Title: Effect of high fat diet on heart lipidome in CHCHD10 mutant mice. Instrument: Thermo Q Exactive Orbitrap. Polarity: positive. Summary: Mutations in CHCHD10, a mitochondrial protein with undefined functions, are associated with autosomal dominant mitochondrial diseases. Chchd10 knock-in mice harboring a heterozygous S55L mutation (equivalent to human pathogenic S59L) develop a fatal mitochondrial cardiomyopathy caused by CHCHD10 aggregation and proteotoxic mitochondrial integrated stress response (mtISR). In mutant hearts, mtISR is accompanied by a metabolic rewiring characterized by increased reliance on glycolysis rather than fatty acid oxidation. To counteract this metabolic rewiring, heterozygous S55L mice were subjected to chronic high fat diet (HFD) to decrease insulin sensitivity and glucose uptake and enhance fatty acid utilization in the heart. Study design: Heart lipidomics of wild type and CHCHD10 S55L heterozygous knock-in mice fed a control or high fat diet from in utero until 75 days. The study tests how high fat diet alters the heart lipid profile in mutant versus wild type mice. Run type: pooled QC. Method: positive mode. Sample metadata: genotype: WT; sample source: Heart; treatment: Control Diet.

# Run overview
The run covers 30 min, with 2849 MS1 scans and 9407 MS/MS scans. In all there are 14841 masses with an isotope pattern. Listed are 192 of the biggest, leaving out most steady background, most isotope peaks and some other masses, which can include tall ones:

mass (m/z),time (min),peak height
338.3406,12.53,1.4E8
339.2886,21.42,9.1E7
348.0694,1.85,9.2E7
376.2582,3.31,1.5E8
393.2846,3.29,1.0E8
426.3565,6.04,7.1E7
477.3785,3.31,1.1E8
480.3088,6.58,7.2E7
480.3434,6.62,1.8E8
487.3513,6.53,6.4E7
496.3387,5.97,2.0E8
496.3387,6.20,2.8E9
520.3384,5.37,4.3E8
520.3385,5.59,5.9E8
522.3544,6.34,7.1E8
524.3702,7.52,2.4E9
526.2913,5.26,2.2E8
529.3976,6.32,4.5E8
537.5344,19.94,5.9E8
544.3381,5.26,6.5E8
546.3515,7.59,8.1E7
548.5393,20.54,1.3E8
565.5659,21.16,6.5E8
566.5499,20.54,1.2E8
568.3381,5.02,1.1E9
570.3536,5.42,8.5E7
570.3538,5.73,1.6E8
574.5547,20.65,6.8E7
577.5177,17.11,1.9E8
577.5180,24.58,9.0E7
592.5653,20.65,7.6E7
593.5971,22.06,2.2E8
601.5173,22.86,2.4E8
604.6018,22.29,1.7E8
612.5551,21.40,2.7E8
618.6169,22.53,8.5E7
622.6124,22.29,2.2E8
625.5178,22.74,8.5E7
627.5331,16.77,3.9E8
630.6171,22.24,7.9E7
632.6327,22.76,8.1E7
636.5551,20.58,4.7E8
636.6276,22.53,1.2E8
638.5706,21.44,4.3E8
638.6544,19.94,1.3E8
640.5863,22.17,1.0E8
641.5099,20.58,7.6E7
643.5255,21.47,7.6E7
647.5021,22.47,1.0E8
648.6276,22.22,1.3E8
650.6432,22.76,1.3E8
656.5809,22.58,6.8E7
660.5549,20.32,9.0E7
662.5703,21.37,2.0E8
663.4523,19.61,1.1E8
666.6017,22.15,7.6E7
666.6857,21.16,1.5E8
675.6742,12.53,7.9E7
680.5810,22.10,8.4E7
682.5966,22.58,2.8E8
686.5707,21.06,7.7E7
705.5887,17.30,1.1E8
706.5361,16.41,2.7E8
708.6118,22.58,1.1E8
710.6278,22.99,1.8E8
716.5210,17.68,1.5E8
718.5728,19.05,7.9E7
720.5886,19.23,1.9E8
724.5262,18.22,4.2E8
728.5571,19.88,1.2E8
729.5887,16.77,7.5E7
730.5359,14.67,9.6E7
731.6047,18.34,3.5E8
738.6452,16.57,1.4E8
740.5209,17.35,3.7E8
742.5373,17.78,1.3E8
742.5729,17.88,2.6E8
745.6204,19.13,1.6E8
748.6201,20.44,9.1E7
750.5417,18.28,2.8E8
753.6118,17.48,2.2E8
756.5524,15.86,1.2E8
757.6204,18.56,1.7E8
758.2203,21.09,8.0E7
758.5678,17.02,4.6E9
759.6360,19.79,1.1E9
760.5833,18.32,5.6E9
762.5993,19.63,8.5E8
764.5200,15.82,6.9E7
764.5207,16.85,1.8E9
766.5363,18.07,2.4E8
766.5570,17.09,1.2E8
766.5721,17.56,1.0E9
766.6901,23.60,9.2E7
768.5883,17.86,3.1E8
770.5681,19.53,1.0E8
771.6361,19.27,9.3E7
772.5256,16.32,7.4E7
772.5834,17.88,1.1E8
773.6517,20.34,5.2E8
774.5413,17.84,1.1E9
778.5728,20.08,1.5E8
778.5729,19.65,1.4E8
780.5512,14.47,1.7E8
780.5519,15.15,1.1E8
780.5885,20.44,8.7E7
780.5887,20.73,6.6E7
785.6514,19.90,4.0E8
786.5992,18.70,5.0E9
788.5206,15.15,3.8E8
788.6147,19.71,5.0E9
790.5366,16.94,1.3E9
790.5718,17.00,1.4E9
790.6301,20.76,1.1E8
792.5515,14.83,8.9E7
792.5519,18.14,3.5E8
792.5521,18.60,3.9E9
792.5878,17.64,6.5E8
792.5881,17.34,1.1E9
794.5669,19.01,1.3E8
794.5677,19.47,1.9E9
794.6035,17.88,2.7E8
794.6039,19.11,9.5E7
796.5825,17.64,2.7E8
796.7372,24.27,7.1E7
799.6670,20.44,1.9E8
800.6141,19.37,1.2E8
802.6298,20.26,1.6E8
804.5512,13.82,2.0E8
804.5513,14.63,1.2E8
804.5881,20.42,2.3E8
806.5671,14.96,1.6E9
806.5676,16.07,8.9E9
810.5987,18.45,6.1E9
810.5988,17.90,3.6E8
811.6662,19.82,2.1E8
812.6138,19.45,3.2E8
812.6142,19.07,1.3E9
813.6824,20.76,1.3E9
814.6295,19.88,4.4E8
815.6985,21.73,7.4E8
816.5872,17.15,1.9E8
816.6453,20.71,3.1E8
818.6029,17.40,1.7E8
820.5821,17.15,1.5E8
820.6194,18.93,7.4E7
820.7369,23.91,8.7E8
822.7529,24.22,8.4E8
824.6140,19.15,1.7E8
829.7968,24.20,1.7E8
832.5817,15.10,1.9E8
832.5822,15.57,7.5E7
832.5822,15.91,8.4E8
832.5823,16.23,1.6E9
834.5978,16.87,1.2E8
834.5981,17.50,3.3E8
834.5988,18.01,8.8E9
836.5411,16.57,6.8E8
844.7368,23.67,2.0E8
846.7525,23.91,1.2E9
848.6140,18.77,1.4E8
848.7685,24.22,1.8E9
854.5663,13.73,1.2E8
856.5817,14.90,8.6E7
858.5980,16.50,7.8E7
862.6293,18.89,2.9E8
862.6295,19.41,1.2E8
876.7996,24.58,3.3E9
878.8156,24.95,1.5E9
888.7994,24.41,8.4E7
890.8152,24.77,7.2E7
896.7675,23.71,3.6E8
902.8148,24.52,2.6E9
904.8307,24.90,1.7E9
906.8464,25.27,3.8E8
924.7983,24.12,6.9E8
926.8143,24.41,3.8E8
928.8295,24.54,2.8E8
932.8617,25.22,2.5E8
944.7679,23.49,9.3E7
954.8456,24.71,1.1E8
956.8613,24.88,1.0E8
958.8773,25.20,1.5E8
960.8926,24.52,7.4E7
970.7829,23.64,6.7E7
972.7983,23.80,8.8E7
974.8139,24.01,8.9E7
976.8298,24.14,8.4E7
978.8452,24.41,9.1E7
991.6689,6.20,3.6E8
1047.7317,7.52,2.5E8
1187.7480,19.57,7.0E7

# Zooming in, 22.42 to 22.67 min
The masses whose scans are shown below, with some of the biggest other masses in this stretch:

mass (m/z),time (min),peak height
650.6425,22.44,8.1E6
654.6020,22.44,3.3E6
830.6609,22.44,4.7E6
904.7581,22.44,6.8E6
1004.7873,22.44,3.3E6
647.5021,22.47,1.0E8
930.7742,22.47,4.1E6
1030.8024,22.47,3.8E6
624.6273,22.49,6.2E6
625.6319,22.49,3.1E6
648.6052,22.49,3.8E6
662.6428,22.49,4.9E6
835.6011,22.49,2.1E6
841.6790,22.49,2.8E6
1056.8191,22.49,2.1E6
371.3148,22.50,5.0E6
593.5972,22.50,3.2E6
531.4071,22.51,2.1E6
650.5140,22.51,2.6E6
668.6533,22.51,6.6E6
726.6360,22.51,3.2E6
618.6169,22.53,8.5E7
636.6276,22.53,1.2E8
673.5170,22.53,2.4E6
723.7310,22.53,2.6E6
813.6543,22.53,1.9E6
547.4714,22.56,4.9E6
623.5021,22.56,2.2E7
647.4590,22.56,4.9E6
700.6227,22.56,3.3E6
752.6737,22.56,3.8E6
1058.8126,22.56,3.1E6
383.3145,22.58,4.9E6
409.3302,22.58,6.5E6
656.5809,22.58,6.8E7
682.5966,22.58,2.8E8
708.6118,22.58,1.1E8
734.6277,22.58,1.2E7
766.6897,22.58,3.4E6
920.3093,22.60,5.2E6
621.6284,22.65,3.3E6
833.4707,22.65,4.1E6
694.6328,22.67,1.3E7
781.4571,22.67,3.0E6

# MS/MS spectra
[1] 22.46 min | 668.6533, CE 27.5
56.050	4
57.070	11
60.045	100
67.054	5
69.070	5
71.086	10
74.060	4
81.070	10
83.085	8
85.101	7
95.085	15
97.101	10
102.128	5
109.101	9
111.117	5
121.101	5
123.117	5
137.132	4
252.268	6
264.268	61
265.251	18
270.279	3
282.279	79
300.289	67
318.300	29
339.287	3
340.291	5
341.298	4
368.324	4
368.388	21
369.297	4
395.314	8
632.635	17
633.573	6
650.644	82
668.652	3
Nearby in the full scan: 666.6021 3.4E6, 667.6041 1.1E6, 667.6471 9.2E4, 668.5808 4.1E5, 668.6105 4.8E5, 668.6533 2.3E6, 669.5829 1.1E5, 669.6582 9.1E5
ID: Likely the lipid Cer 42:0;O3 (C42H85NO4, [M+H]+).
Peak assignments: 57.070 C4H9+; 60.045 C2H6NO+; 67.054 C5H7+; 69.070 C5H9+; 71.086 C5H11+; 81.070 C6H9+; 83.085 C6H11+; 85.101 C6H13+; 95.085 C7H11+; 97.101 C7H13+; 102.128 C6H16N+; 109.101 C8H13+; 111.117 C8H15+; 121.101 C9H13+; 123.117 C9H15+; 137.132 C10H17+; 252.268 C17H34N+; 264.268 C18H34N+; 282.279 C18H36NO+; 300.289 C18H38NO2+; 318.300 C18H40NO3+; 368.388 C24H50NO+; 632.635 C42H82NO2+ (2 H2O lost); 650.644 C42H84NO3+ (H2O lost); 668.652 C42H86NO4+ precursor

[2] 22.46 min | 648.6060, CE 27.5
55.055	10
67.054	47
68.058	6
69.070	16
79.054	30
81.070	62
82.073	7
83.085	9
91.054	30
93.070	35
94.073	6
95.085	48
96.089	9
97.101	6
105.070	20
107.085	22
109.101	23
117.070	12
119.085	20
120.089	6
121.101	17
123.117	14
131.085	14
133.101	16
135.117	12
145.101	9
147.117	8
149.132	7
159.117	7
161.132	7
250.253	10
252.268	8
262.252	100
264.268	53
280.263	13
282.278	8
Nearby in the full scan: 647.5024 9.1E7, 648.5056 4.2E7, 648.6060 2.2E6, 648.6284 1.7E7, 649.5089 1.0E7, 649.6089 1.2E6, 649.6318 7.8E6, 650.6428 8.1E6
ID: Candidate ion formulas, none certain: C45H78NO+, score 0.92. The first would be C45H74O as [M+NH4]+. Assuming C45H78NO+: fragment formulas: 282.278 C18H36NO+, 280.263 C18H34NO+, 264.268 C18H34N+, 262.252 C18H32N+, 252.268 C17H34N+, 250.253 C17H32N+, 161.132 C12H17+, 159.117 C12H15+, 149.132 C11H17+, 147.117 C11H15+, 145.101 C11H13+, 135.117 C10H15+, 133.101 C10H13+, 131.085 C10H11+, 123.117 C9H15+, 121.101 C9H13+, 119.085 C9H11+, 117.070 C9H9+, 109.101 C8H13+, 107.085 C8H11+, 105.070 C8H9+, 97.101 C7H13+, 95.085 C7H11+, 93.070 C7H9+, 91.054 C7H7+, 83.085 C6H11+, 81.070 C6H9+, 79.054 C6H7+, 69.070 C5H9+, 67.054 C5H7+, 55.055 C4H7+. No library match. The spectrum may be mixed.

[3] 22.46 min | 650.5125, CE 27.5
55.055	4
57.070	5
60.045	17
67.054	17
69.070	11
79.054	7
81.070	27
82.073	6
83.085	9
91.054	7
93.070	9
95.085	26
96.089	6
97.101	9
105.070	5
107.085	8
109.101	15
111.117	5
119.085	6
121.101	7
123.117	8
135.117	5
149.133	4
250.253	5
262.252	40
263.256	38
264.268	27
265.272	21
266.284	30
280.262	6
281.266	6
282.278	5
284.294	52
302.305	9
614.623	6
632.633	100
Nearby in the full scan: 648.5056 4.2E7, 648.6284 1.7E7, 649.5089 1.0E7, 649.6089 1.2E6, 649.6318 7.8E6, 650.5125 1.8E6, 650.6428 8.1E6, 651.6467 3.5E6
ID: Fragments with one fitting formula: 123.117 C9H15+, 121.101 C9H13+, 119.085 C9H11+, 109.101 C8H13+, 107.085 C8H11+, 97.101 C7H13+, 95.085 C7H11+, 93.070 C7H9+, 91.054 C7H7+, 83.085 C6H11+, 81.070 C6H9+, 79.054 C6H7+, 69.070 C5H9+, 67.054 C5H7+, 60.045 C2H6NO+. Formula: undetermined. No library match. The spectrum may be mixed.

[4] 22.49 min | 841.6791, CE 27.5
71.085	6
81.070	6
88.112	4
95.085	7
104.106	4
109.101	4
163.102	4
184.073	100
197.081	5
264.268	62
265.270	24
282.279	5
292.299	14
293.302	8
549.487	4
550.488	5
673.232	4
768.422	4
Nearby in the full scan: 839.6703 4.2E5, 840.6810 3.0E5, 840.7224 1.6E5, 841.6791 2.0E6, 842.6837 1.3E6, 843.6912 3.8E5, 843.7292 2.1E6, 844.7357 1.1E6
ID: Fragments with one fitting formula: 95.085 C7H11+, 81.070 C6H9+, 71.085 C5H11+. Formula: undetermined. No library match.

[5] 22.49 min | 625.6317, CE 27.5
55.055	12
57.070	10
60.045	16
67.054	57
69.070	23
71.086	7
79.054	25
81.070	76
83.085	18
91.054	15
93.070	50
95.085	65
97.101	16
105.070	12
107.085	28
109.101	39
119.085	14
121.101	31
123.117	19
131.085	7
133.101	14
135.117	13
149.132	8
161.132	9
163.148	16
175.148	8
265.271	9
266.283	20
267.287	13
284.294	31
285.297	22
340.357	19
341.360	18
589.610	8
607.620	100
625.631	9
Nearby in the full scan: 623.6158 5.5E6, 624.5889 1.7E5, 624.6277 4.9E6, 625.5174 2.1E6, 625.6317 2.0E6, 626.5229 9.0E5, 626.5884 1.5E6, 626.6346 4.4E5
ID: Ion formula C40H82NO3+; adduct and structure open. The selected precursor is its M+1 isotope peak. The spectrum may be mixed.

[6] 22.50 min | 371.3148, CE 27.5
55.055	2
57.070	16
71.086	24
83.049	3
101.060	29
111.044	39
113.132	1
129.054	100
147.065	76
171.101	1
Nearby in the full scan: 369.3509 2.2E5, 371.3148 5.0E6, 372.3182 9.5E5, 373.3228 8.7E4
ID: Di(2-ethylhexyl) adipate, C22H42O4, [M+H]+, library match (level 2). SMILES CCCCC(CC)COC(=O)CCCCC(=O)OCC(CC)CCCC.
Peak assignments: 55.055 C4H7+; 57.070 C4H9+; 71.086 C5H11+; 101.060 C5H9O2+; 111.044 C6H7O2+; 129.054 C6H9O3+; 147.065 C6H11O4+

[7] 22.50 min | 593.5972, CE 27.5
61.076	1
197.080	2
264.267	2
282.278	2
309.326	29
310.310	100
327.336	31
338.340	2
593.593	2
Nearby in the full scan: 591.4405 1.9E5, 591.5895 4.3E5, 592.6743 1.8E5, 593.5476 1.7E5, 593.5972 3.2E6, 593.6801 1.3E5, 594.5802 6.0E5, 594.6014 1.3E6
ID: [M+H]+ of C38H76N2O2; probably CCCCCCCCCCCCCCCCCC(=O)NCCNC(=O)CCCCCCCCCCCCCCCCC or a near isomer.
Peak assignments: 309.326 C20H41N2+; 310.310 C20H40NO+; 327.336 C20H43N2O+; 593.593 C38H77N2O2+ precursor

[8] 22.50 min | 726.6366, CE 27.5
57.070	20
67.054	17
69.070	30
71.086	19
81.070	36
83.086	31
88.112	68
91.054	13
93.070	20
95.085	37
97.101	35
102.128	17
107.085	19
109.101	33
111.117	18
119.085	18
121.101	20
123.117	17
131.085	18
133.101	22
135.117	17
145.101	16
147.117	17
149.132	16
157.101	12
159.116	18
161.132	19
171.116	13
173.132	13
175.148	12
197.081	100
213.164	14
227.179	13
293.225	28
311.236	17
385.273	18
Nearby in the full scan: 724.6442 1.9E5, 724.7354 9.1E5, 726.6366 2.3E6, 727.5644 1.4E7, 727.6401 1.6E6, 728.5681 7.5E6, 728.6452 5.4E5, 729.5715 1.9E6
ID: Candidate ion formulas, none certain: C47H84NO4+, score 0.60. Assuming C47H84NO4+: fragment formulas: 385.273 C25H37O3+, 311.236 C22H31O+, 293.225 C22H29+, 227.179 C17H23+, 213.164 C16H21+, 197.081 C10H13O4+, 175.148 C13H19+, 173.132 C13H17+, 171.116 C13H15+, 161.132 C12H17+, 159.116 C12H15+, 157.101 C12H13+, 149.132 C11H17+, 147.117 C11H15+, 145.101 C11H13+, 135.117 C10H15+, 133.101 C10H13+, 131.085 C10H11+, 123.117 C9H15+, 121.101 C9H13+, 119.085 C9H11+, 111.117 C8H15+, 109.101 C8H13+, 107.085 C8H11+, 97.101 C7H13+, 95.085 C7H11+, 93.070 C7H9+, 91.054 C7H7+, 83.086 C6H11+, 81.070 C6H9+, 71.086 C5H11+, 69.070 C5H9+, 67.054 C5H7+, 57.070 C4H9+. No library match.

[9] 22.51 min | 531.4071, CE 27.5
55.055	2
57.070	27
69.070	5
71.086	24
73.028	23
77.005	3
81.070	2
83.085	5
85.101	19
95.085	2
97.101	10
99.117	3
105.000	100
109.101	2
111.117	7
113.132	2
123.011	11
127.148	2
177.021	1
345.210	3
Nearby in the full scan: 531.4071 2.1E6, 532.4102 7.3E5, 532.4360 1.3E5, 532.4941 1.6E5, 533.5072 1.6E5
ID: [M+H]+ of C30H58O5S; probably CCCCCCCCCCCCOC(=O)CCSCCC(=O)OCCCCCCC(O)CCCCC or a near isomer.
Peak assignments: 57.070 C4H9+; 69.070 C5H9+; 71.086 C5H11+; 73.028 C3H5O2+; 83.085 C6H11+; 85.101 C6H13+; 97.101 C7H13+; 105.000 C3H5O2S+; 111.117 C8H15+; 123.011 C3H7O3S+

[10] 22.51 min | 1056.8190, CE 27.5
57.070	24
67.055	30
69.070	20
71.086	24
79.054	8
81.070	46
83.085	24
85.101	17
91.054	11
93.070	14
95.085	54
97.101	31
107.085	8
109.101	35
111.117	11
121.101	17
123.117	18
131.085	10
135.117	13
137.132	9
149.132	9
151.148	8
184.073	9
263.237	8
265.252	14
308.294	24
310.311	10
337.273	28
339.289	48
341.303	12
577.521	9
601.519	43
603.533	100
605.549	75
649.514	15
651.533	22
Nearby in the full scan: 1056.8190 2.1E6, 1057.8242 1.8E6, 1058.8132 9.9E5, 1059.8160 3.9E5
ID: Fragments with one fitting formula: 151.148 C11H19+, 149.132 C11H17+, 137.132 C10H17+, 135.117 C10H15+, 131.085 C10H11+, 123.117 C9H15+, 121.101 C9H13+, 111.117 C8H15+, 109.101 C8H13+, 107.085 C8H11+, 97.101 C7H13+, 95.085 C7H11+, 93.070 C7H9+, 91.054 C7H7+, 85.101 C6H13+, 83.085 C6H11+, 81.070 C6H9+, 79.054 C6H7+, 71.086 C5H11+, 69.070 C5H9+, 67.055 C5H7+, 57.070 C4H9+. Formula: undetermined. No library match.

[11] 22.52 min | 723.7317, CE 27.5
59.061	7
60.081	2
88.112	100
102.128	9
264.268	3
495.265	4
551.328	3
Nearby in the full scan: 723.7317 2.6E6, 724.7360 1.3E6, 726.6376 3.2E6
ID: Formula C46H94N2O3 ([M+H]+), rings plus double bonds: 1. No structure assigned.
Peak assignments: 59.061 C2H7N2+; 88.112 C5H14N+; 102.128 C6H16N+

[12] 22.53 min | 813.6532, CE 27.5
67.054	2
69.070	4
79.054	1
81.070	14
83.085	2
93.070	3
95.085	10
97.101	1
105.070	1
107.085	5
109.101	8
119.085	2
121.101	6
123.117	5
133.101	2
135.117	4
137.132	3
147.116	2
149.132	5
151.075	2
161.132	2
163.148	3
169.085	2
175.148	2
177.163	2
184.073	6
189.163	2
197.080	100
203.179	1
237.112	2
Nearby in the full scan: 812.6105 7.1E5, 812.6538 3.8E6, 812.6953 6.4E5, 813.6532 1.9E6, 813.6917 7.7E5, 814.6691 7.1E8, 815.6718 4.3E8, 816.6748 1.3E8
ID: Fragments with one fitting formula: 149.132 C11H17+, 123.117 C9H15+, 121.101 C9H13+, 109.101 C8H13+, 95.085 C7H11+, 81.070 C6H9+. Formula: undetermined. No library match.

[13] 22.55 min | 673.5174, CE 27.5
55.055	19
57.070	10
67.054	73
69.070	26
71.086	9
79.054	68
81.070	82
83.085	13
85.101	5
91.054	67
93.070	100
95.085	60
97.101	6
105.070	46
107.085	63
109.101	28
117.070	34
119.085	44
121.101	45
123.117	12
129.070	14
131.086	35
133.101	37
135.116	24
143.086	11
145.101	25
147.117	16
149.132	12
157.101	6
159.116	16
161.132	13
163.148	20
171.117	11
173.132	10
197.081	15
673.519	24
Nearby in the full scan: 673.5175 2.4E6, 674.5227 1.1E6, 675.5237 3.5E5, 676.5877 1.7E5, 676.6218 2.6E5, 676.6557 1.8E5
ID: Tentative composition C45H69O4+.
Peak assignments: 55.055 C4H7+; 57.070 C4H9+; 67.054 C5H7+; 69.070 C5H9+; 71.086 C5H11+; 79.054 C6H7+; 81.070 C6H9+; 83.085 C6H11+; 85.101 C6H13+; 91.054 C7H7+; 93.070 C7H9+; 95.085 C7H11+; 97.101 C7H13+; 105.070 C8H9+; 107.085 C8H11+; 109.101 C8H13+; 117.070 C9H9+; 119.085 C9H11+; 121.101 C9H13+; 123.117 C9H15+; 129.070 C10H9+; 131.086 C10H11+; 133.101 C10H13+; 135.116 C10H15+; 143.086 C11H11+; 145.101 C11H13+; 147.117 C11H15+; 149.132 C11H17+; 157.101 C12H13+; 159.116 C12H15+; 161.132 C12H17+; 163.148 C12H19+; 171.117 C13H15+; 173.132 C13H17+; 197.081 C10H13O4+; 673.519 C45H69O4+ precursor

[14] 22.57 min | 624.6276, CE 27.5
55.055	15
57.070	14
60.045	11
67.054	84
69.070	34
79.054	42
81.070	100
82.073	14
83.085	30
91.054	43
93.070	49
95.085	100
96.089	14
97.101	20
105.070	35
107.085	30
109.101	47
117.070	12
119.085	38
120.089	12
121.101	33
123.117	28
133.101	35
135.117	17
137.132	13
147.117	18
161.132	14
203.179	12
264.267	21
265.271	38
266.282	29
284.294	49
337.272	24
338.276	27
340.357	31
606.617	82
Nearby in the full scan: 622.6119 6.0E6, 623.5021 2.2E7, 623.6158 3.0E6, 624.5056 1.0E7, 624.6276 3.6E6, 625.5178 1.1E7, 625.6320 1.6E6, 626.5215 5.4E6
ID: Likely the lipid Cer 40:0;O2 (C40H81NO3, [M+H]+). The spectrum may be mixed.
Peak assignments: 55.055 C4H7+; 57.070 C4H9+; 60.045 C2H6NO+; 67.054 C5H7+; 69.070 C5H9+; 79.054 C6H7+; 81.070 C6H9+; 83.085 C6H11+; 91.054 C7H7+; 93.070 C7H9+; 95.085 C7H11+; 97.101 C7H13+; 105.070 C8H9+; 107.085 C8H11+; 109.101 C8H13+; 117.070 C9H9+; 119.085 C9H11+; 121.101 C9H13+; 123.117 C9H15+; 133.101 C10H13+; 135.117 C10H15+; 137.132 C10H17+; 147.117 C11H15+; 161.132 C12H17+; 203.179 C15H23+; 264.267 C18H34N+; 284.294 C18H38NO+; 340.357 C22H46NO+; 606.617 C40H80NO2+ (H2O lost)

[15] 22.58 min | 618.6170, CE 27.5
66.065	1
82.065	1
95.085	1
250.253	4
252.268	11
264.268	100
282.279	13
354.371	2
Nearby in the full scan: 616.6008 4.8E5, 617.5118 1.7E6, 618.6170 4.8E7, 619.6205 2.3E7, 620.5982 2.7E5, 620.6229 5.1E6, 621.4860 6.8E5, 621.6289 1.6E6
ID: The fragments point to ceramide: Cer 18:1;O2/23:0, C41H81NO3, [M+H-H2O]+.
Peak assignments: 252.268 C17H34N+; 264.268 C18H34N+; 282.279 C18H36NO+

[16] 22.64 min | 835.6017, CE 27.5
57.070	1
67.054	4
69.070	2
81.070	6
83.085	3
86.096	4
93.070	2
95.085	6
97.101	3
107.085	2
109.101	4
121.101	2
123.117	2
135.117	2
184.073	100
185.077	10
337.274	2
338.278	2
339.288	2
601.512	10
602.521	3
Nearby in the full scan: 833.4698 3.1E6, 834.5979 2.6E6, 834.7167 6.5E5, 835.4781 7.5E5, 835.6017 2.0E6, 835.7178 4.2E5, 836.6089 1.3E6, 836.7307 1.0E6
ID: Likely the lipid PC 40:6 (C48H84NO8P, [M+H]+). The selected precursor is its M+1 isotope peak.

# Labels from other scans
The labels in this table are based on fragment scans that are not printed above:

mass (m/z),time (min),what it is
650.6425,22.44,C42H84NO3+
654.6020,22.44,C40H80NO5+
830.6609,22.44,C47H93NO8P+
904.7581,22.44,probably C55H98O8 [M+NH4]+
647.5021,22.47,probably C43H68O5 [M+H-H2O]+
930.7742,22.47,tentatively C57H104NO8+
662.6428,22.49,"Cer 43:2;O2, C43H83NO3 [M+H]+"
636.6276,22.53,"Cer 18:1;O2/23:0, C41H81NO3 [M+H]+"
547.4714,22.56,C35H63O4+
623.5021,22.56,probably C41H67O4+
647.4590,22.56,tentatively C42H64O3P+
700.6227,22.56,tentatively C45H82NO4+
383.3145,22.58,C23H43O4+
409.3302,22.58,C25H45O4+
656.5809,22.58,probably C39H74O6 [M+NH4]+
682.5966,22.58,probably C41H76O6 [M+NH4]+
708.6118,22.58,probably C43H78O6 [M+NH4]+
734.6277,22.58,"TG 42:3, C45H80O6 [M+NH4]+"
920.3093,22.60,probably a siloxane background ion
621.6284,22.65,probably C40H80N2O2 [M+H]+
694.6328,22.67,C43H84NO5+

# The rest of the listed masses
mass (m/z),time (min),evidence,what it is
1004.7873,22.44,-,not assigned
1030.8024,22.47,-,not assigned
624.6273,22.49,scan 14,"likely Cer 40:0;O2, C40H81NO3 [M+H]+ (the spectrum may be mixed)"
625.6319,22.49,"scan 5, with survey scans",probably an isotope peak of 624.6273
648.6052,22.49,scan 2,not assigned
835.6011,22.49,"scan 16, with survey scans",probably an isotope peak of 834.5977
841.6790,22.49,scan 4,not assigned
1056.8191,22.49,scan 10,not assigned
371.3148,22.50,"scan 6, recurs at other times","putatively Di(2-ethylhexyl) adipate, C22H42O4 [M+H]+, usually a lab contaminant (perhaps background, or a peak's tail)"
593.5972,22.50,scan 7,"likely CCCCCCCCCCCCCCCCCC(=O)NCCNC(=O)CCCCCCCCCCCCCCCCC or an isomer, C38H76N2O2 [M+H]+, usually a lab contaminant"
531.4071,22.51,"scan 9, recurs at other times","likely CCCCCCCCCCCCOC(=O)CCSCCC(=O)OCCCCCCC(O)CCCCC or an isomer, C30H58O5S [M+H]+, usually a lab contaminant (perhaps background, or a peak's tail)"
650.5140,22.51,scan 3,not assigned
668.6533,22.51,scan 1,"likely Cer 42:0;O3, C42H85NO4 [M+H]+"
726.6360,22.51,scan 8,not assigned
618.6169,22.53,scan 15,"Cer 18:1;O2/23:0, C41H81NO3 [M+H-H2O]+"
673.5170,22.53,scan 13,tentatively C45H69O4+
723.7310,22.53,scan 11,probably C46H94N2O3 [M+H]+
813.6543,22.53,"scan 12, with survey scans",probably an isotope peak of 812.6539
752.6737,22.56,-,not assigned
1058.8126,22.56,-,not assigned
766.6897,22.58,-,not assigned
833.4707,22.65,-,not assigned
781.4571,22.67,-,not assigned